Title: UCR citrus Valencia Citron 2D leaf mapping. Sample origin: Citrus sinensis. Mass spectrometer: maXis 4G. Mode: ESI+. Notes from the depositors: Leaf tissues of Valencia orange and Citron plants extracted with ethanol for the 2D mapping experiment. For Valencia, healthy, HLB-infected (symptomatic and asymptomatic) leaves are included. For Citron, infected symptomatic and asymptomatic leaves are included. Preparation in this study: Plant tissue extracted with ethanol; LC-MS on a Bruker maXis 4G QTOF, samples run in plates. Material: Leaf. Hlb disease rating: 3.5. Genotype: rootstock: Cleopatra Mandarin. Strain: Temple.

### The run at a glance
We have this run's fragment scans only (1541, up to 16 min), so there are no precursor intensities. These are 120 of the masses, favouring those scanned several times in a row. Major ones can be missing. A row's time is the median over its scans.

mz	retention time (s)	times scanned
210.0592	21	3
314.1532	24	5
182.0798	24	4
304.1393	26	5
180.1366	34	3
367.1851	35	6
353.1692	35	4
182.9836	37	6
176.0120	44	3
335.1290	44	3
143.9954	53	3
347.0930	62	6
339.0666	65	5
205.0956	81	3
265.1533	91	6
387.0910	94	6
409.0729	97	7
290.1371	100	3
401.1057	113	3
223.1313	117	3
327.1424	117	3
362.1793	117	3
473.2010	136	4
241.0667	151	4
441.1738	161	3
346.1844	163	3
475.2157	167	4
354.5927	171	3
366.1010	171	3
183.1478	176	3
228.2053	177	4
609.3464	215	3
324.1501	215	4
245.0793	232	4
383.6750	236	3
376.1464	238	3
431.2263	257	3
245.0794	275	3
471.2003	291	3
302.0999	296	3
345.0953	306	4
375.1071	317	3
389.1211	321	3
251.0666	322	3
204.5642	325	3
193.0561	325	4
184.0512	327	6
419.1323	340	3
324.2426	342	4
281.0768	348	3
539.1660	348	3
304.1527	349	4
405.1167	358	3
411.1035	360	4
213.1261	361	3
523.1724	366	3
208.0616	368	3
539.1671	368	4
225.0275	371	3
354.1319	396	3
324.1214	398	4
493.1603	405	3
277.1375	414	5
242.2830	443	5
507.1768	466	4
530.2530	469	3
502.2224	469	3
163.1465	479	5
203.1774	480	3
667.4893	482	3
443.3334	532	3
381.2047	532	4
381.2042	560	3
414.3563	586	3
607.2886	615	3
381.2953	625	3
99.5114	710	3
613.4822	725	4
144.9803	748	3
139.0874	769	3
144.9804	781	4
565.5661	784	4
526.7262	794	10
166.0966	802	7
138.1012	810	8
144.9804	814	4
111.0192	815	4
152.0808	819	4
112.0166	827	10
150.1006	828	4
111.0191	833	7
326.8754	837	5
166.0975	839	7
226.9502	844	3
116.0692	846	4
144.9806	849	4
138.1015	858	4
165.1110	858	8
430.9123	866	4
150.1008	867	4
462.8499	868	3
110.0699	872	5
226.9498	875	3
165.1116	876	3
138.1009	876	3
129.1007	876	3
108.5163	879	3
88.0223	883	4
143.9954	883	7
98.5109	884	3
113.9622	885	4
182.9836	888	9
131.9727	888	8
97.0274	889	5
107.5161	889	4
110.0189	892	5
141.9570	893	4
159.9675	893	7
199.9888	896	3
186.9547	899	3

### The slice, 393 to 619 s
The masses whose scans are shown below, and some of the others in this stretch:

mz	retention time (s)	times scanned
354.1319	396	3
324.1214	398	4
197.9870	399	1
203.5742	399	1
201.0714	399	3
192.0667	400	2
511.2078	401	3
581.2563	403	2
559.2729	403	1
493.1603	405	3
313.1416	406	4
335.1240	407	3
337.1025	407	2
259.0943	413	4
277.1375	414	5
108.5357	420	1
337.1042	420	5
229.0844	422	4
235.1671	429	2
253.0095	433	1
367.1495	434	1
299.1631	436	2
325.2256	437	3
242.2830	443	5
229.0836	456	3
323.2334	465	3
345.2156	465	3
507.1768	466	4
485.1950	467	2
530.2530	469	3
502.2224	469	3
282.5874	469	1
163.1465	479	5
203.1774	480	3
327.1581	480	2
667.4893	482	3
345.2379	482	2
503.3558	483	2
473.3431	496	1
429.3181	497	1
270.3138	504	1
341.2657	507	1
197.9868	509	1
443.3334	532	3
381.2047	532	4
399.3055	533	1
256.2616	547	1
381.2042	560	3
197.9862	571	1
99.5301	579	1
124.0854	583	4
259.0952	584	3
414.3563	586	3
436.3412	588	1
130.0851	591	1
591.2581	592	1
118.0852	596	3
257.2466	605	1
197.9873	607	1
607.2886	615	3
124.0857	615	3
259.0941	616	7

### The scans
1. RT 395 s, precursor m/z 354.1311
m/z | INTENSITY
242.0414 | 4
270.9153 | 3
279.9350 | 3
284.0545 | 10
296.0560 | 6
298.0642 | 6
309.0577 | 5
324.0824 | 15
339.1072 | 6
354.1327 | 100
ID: Composition C20H20NO5+; not identified further. This scan alone may not settle the call.

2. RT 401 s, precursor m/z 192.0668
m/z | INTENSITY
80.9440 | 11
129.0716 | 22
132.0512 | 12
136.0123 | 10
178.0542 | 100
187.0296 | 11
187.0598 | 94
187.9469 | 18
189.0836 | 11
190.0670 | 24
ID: Best ion formula, uncertain: C10H10NO3+. May be an in-source fragment. Much of the strong signal is not assigned to this ion.

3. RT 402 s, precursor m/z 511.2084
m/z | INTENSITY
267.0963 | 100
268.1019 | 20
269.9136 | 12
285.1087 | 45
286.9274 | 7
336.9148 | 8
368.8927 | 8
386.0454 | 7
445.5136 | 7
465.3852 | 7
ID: Composition C30H32NaO6+; not identified further. This scan alone may not settle the call. Much of the strong signal is not assigned to this ion.

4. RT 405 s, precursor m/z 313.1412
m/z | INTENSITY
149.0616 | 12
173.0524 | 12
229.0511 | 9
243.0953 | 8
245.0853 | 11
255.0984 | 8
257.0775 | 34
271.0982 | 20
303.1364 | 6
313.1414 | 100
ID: Composition C19H21O4+; not identified further. This scan alone may not settle the call.

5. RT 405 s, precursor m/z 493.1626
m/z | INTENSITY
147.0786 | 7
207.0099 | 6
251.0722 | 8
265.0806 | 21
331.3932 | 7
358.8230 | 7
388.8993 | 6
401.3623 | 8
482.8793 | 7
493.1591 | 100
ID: Best ion formula, uncertain: C29H26NaO6+. This scan alone may not settle the call.

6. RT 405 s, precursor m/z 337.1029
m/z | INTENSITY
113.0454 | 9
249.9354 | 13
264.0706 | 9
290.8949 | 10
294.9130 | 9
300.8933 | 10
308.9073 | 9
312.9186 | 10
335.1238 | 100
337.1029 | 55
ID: Best ion formula, uncertain: C18H18NaO5+. This scan alone may not settle the call.

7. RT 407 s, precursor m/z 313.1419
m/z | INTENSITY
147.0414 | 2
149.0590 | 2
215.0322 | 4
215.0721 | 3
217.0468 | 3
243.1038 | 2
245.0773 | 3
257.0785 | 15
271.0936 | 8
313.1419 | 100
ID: C19H21O4+; most likely C19H20O4 as [M+H]+. No structure assigned. Estimated probability 0.84.
Peak assignments: 149.0590 C9H9O2+ (C10H12O2 lost) | 215.0322 C12H7O4+ (C7H14 lost) | 215.0721 C13H11O3+ (C6H10O lost) | 257.0785 C15H13O4+ (C4H8 lost) | 313.1419 C19H21O4+ (precursor)

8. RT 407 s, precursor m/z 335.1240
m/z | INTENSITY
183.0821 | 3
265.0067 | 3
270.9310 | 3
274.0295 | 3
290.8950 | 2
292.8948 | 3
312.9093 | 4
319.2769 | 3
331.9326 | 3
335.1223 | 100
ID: Appears at about the same time as scan 7, and together they fit one molecule, C19H20O4, as [M+H]+ there and [M+Na]+ here. The ion is then C19H20NaO4+.

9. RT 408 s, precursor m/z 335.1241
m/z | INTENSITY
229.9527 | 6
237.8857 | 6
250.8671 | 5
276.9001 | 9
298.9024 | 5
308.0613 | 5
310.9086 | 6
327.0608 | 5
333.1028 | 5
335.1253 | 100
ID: Appears at about the same time as scan 7, and together they fit one molecule, C19H20O4, as [M+H]+ there and [M+Na]+ here. So this ion is probably C19H20NaO4+.

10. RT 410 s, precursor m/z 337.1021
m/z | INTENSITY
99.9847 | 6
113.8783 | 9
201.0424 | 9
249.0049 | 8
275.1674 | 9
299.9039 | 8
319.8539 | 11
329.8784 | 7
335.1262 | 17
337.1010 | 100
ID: Best ion formula, uncertain: C18H18NaO5+. This scan alone may not settle the call.

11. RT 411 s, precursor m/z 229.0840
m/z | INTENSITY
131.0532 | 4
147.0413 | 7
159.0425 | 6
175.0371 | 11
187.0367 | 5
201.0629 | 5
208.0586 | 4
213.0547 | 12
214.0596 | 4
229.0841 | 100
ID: Composition C14H13O3+; not identified further. This scan alone may not settle the call.

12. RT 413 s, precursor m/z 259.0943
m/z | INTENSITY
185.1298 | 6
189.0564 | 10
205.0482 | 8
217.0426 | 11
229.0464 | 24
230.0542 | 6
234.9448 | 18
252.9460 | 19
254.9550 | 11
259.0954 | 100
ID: Composition C15H15O4+; not identified further. This scan alone may not settle the call.

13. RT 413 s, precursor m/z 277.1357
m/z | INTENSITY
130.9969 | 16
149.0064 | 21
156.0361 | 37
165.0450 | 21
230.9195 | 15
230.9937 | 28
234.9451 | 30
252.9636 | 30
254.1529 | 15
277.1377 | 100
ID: No confident match or formula.

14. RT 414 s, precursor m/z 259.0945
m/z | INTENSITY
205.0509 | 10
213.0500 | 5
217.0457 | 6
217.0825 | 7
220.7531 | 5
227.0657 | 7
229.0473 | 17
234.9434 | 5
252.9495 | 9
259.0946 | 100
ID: Composition C15H15O4+; not identified further. This scan alone may not settle the call.

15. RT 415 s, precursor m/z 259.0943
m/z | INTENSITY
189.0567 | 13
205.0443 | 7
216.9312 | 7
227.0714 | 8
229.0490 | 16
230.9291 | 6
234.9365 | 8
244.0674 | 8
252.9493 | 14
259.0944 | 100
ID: Composition C15H15O4+; not identified further. This scan alone may not settle the call.

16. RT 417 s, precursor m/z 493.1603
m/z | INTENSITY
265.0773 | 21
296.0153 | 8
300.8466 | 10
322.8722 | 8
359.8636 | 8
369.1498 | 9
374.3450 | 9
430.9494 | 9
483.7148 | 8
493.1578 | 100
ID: Best ion formula, uncertain: C29H26NaO6+. This scan alone may not settle the call.

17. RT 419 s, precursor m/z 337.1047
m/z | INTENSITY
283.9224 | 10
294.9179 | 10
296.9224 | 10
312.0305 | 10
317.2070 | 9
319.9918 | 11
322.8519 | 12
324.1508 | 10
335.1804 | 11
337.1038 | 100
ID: Best ion formula, uncertain: C20H17O5+. This scan alone may not settle the call.

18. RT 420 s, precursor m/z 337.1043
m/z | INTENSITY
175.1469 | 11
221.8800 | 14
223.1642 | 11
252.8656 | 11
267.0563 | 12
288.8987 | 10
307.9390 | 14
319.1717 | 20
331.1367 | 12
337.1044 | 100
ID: Best ion formula, uncertain: C20H17O5+. This scan alone may not settle the call.

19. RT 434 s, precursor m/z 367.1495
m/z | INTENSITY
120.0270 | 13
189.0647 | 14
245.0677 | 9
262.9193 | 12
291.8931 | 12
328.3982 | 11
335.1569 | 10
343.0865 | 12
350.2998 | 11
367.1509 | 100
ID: Best ion formula, uncertain: C20H24NaO5+. This scan alone may not settle the call.

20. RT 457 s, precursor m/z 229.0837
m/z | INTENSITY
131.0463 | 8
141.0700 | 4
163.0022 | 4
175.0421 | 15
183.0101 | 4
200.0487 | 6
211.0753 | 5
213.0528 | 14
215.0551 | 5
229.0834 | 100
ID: Composition C14H13O3+; not identified further. This scan alone may not settle the call.

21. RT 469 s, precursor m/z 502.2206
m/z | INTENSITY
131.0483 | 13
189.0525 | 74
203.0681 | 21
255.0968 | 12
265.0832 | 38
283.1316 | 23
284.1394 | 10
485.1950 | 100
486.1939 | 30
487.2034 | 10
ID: Composition C30H32NO6+; not identified further. Estimated probability 1.00. Class: Coumarins and derivatives.
Peak assignments: 131.0483 C9H7O+ | 265.0832 C17H13O3+ | 283.1316 C18H19O3+ | 485.1950 C30H29O6+ (NH3 lost) | 486.1939 C29H28NO6+ (CH4 lost)

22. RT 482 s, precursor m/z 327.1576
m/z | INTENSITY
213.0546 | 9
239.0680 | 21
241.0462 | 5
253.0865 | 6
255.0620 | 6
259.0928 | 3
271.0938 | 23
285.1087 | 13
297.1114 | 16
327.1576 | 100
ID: C20H23O4+; most likely C20H22O4 as [M+H]+. No structure assigned. Estimated probability 0.96.
Peak assignments: 213.0546 C13H9O3+ (C7H14O lost) | 239.0680 C15H11O3+ (C5H12O lost) | 253.0865 C16H13O3+ (C4H10O lost) | 271.0938 C16H15O4+ (C4H8 lost) | 297.1114 C18H17O4+ (C2H6 lost) | 327.1576 C20H23O4+ (precursor)
Ranked candidates for C20H22O4 [M+H]+: Dentatin, C=CC(C)(C)c1c2c(c(OC)c3ccc(=O)oc13)C=CC(C)(C)O2 (17%) | C=CC(C)(C)c1c(OC)c2c(c3ccc(=O)oc13)OC(C)(C)C=C2 (17%) | not listed (66%)

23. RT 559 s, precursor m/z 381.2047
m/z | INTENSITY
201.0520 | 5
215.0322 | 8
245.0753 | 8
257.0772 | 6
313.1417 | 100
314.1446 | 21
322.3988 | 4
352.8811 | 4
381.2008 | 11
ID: Best ion formula, uncertain: C24H29O4+. This scan alone may not settle the call. Estimated probability 0.76.
Peak assignments: 215.0322 C12H7O4+ (C12H22 lost) | 313.1417 C19H21O4+ (C5H8 lost)
Ranked candidates for C24H28O4 [M+H]+: Ponfolin, C=CC(C)(C)Oc1c2c(c(C(C)(C)C=C)c3oc(=O)ccc13)OC(C)(C)C=C2 (14%) | not listed (86%)

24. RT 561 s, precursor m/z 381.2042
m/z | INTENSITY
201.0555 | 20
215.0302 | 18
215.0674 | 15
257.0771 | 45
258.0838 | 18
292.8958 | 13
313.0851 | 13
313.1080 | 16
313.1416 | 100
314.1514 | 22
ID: Best ion formula, uncertain: C24H29O4+. This scan alone may not settle the call. Much of the strong signal is not assigned to this ion.

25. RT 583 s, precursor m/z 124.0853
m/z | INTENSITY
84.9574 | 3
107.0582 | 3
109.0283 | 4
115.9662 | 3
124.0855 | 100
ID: Reads as inorganic or metal-containing ion. This scan alone may not settle the call. Estimated probability 0.75.

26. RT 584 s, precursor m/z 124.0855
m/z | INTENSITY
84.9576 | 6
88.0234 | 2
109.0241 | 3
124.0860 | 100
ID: Reads as inorganic or metal-containing ion. This scan alone may not settle the call. Estimated probability 0.76.

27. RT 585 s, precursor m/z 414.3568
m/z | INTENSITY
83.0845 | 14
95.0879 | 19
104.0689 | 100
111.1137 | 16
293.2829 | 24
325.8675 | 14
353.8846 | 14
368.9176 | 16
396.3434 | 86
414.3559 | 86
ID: Best ion formula, uncertain: C24H48NO4+.

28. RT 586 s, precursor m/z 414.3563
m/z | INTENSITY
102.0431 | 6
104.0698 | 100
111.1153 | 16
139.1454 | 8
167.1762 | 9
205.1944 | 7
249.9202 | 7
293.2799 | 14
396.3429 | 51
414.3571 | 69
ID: Best ion formula, uncertain: C24H48NO4+. Estimated probability 0.84.
Peak assignments: 104.0698 C4H10NO2+ | 111.1153 C8H15+ | 205.1944 C15H25+ | 414.3571 C24H48NO4+ (precursor)

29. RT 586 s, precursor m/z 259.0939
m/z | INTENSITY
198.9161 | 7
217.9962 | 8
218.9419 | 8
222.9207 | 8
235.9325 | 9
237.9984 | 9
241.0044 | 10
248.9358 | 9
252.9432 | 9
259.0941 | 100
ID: Composition C15H15O4+; not identified further. This scan alone may not settle the call.

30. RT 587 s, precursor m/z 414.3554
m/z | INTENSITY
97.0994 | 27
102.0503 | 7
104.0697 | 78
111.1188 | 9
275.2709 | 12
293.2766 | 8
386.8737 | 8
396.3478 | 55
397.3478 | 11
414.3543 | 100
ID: Best ion formula, uncertain: C24H48NO4+. Estimated probability 0.77.
Peak assignments: 104.0697 C4H10NO2+ | 396.3478 C24H46NO3+ (H2O lost) | 414.3543 C24H48NO4+ (precursor)

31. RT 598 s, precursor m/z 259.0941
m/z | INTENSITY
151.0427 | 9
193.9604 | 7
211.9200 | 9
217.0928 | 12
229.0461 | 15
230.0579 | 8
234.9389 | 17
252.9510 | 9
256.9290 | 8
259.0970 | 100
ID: Composition C15H15O4+; not identified further. This scan alone may not settle the call.

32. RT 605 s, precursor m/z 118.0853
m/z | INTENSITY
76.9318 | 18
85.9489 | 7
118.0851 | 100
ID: Composition C5H12NO2+; not identified further. This scan alone may not settle the call.

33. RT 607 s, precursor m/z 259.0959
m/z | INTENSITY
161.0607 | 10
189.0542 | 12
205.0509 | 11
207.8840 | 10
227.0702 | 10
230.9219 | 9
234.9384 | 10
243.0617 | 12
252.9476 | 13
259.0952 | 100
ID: Best ion formula, uncertain: C15H15O4+.

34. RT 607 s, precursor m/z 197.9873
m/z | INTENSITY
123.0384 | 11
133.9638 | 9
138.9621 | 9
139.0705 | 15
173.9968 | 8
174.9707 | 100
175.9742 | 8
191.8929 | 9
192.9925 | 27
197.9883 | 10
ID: Reads as inorganic or metal-containing ion. This scan alone may not settle the call. Estimated probability 0.75.

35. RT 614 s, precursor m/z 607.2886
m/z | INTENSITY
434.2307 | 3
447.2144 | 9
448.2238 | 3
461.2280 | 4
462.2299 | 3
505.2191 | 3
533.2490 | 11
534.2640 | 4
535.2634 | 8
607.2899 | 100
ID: C36H39N4O5+; most likely C36H38N4O5 as [M+H]+. No structure assigned. This scan alone may not settle the call. Estimated probability 0.71.
Peak assignments: 434.2307 C27H32NO4+ (C9H7N3O lost) | 461.2280 C29H33O5+ (C7H6N4 lost) | 505.2191 C31H29N4O3+ (C5H10O2 lost) | 534.2640 C35H36NO4+ (CH3N3O lost) | 535.2634 C34H35N2O4+ (C2H4N2O lost) | 607.2899 C36H39N4O5+ (precursor)

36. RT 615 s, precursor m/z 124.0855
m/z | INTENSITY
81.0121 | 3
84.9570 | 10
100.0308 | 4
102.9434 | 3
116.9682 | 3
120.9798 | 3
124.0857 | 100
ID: Reads as inorganic or metal-containing ion. This scan alone may not settle the call. Estimated probability 0.72.

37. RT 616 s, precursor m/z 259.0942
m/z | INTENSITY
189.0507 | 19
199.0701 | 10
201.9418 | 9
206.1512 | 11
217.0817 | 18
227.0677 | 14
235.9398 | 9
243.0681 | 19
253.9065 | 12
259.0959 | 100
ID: Composition C15H15O4+; not identified further. This scan alone may not settle the call.

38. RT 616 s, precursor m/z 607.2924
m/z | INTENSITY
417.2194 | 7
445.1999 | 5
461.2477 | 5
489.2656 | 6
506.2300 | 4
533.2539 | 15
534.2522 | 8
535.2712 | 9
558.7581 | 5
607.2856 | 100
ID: C36H39N4O5+; most likely C36H38N4O5 as [M+H]+. No structure assigned. This scan alone may not settle the call. Estimated probability 0.72.
Peak assignments: 461.2477 C33H33O2+ (C3H6N4O3 lost) | 506.2300 C33H32NO4+ (C3H7N3O lost) | 533.2539 C33H33N4O3+ (C3H6O2 lost) | 535.2712 C33H35N4O3+ (C3H4O2 lost) | 607.2856 C36H39N4O5+ (precursor)

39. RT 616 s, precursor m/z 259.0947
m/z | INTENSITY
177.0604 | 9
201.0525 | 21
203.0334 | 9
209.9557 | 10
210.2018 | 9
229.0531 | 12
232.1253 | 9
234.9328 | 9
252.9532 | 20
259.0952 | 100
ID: Composition C15H15O4+; not identified further. This scan alone may not settle the call.

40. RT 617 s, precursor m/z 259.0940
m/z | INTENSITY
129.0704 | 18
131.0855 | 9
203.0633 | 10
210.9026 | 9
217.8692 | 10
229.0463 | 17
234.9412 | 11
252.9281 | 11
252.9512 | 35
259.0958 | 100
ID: Composition C15H15O4+; not identified further. This scan alone may not settle the call.

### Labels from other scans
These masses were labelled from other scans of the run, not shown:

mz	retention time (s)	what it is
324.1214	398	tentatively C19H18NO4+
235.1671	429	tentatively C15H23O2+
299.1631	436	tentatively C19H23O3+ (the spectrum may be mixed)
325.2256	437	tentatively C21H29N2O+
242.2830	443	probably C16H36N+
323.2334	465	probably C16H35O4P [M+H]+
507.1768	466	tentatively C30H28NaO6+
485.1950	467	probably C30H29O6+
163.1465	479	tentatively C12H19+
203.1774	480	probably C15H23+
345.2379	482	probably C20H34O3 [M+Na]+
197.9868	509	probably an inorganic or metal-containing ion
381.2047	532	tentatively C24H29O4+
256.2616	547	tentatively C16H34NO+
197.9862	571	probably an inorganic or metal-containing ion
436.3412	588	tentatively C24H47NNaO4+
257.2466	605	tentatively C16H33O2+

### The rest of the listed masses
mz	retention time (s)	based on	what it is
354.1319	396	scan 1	probably C20H20NO5+
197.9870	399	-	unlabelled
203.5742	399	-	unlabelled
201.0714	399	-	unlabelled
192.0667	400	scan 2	tentatively C10H10NO3+ (the spectrum may be mixed)
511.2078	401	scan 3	probably C30H32NaO6+ (the spectrum may be mixed)
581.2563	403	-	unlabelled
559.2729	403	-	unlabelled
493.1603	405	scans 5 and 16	tentatively C29H26NaO6+
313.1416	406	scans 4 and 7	probably C19H20O4 [M+H]+
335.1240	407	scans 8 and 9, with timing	probably [M+Na]+ of the molecule that gives 313.1416 (C19H20O4)
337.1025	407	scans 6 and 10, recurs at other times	tentatively C18H18NaO5+ (perhaps background, or a peak's tail)
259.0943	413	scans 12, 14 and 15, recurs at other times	probably C15H15O4+ (perhaps background, or a peak's tail)
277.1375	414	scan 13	unlabelled
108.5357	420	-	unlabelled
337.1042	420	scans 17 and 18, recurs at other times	tentatively C20H17O5+ (perhaps background, or a peak's tail)
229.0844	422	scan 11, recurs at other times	probably C14H13O3+ (perhaps background, or a peak's tail)
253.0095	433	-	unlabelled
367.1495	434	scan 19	tentatively C20H24NaO5+
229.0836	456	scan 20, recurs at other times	probably C14H13O3+ (perhaps background, or a peak's tail)
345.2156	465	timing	probably [M+Na]+ of the molecule that gives 323.2334 (C16H35O4P)
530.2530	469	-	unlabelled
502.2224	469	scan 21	C30H32NO6+
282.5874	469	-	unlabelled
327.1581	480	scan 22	probably C20H22O4 [M+H]+
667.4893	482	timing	probably [2M+Na]+ of the molecule that gives 345.2379 (C20H34O3)
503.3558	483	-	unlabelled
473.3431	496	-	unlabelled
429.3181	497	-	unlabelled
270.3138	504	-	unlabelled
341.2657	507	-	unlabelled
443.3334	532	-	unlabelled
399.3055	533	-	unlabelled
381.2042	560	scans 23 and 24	tentatively C24H29O4+
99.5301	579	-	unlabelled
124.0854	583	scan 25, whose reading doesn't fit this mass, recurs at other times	unlabelled (perhaps background, or a peak's tail)
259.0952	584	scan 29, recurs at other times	probably C15H15O4+ (perhaps background, or a peak's tail)
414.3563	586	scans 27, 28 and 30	tentatively C24H48NO4+
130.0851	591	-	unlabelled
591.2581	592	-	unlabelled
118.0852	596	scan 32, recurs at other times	probably C5H12NO2+ (perhaps background, or a peak's tail)
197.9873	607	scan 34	probably an inorganic or metal-containing ion
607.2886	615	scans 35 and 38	probably C36H38N4O5 [M+H]+
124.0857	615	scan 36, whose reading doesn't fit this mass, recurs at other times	unlabelled (perhaps background, or a peak's tail)
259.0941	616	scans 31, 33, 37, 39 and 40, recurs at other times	probably C15H15O4+ (perhaps background, or a peak's tail)

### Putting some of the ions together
- At 406 s, 2 masses probably come from one molecule, C19H20O4: 313.1416 [M+H]+ and 335.1240 [M+Na]+.
- At 465 s, 2 masses probably come from one molecule, C16H35O4P: 323.2334 [M+H]+ and 345.2156 [M+Na]+.
- At 482 s, 2 masses probably come from one molecule, C20H34O3: 345.2379 [M+Na]+ and 667.4893 [2M+Na]+.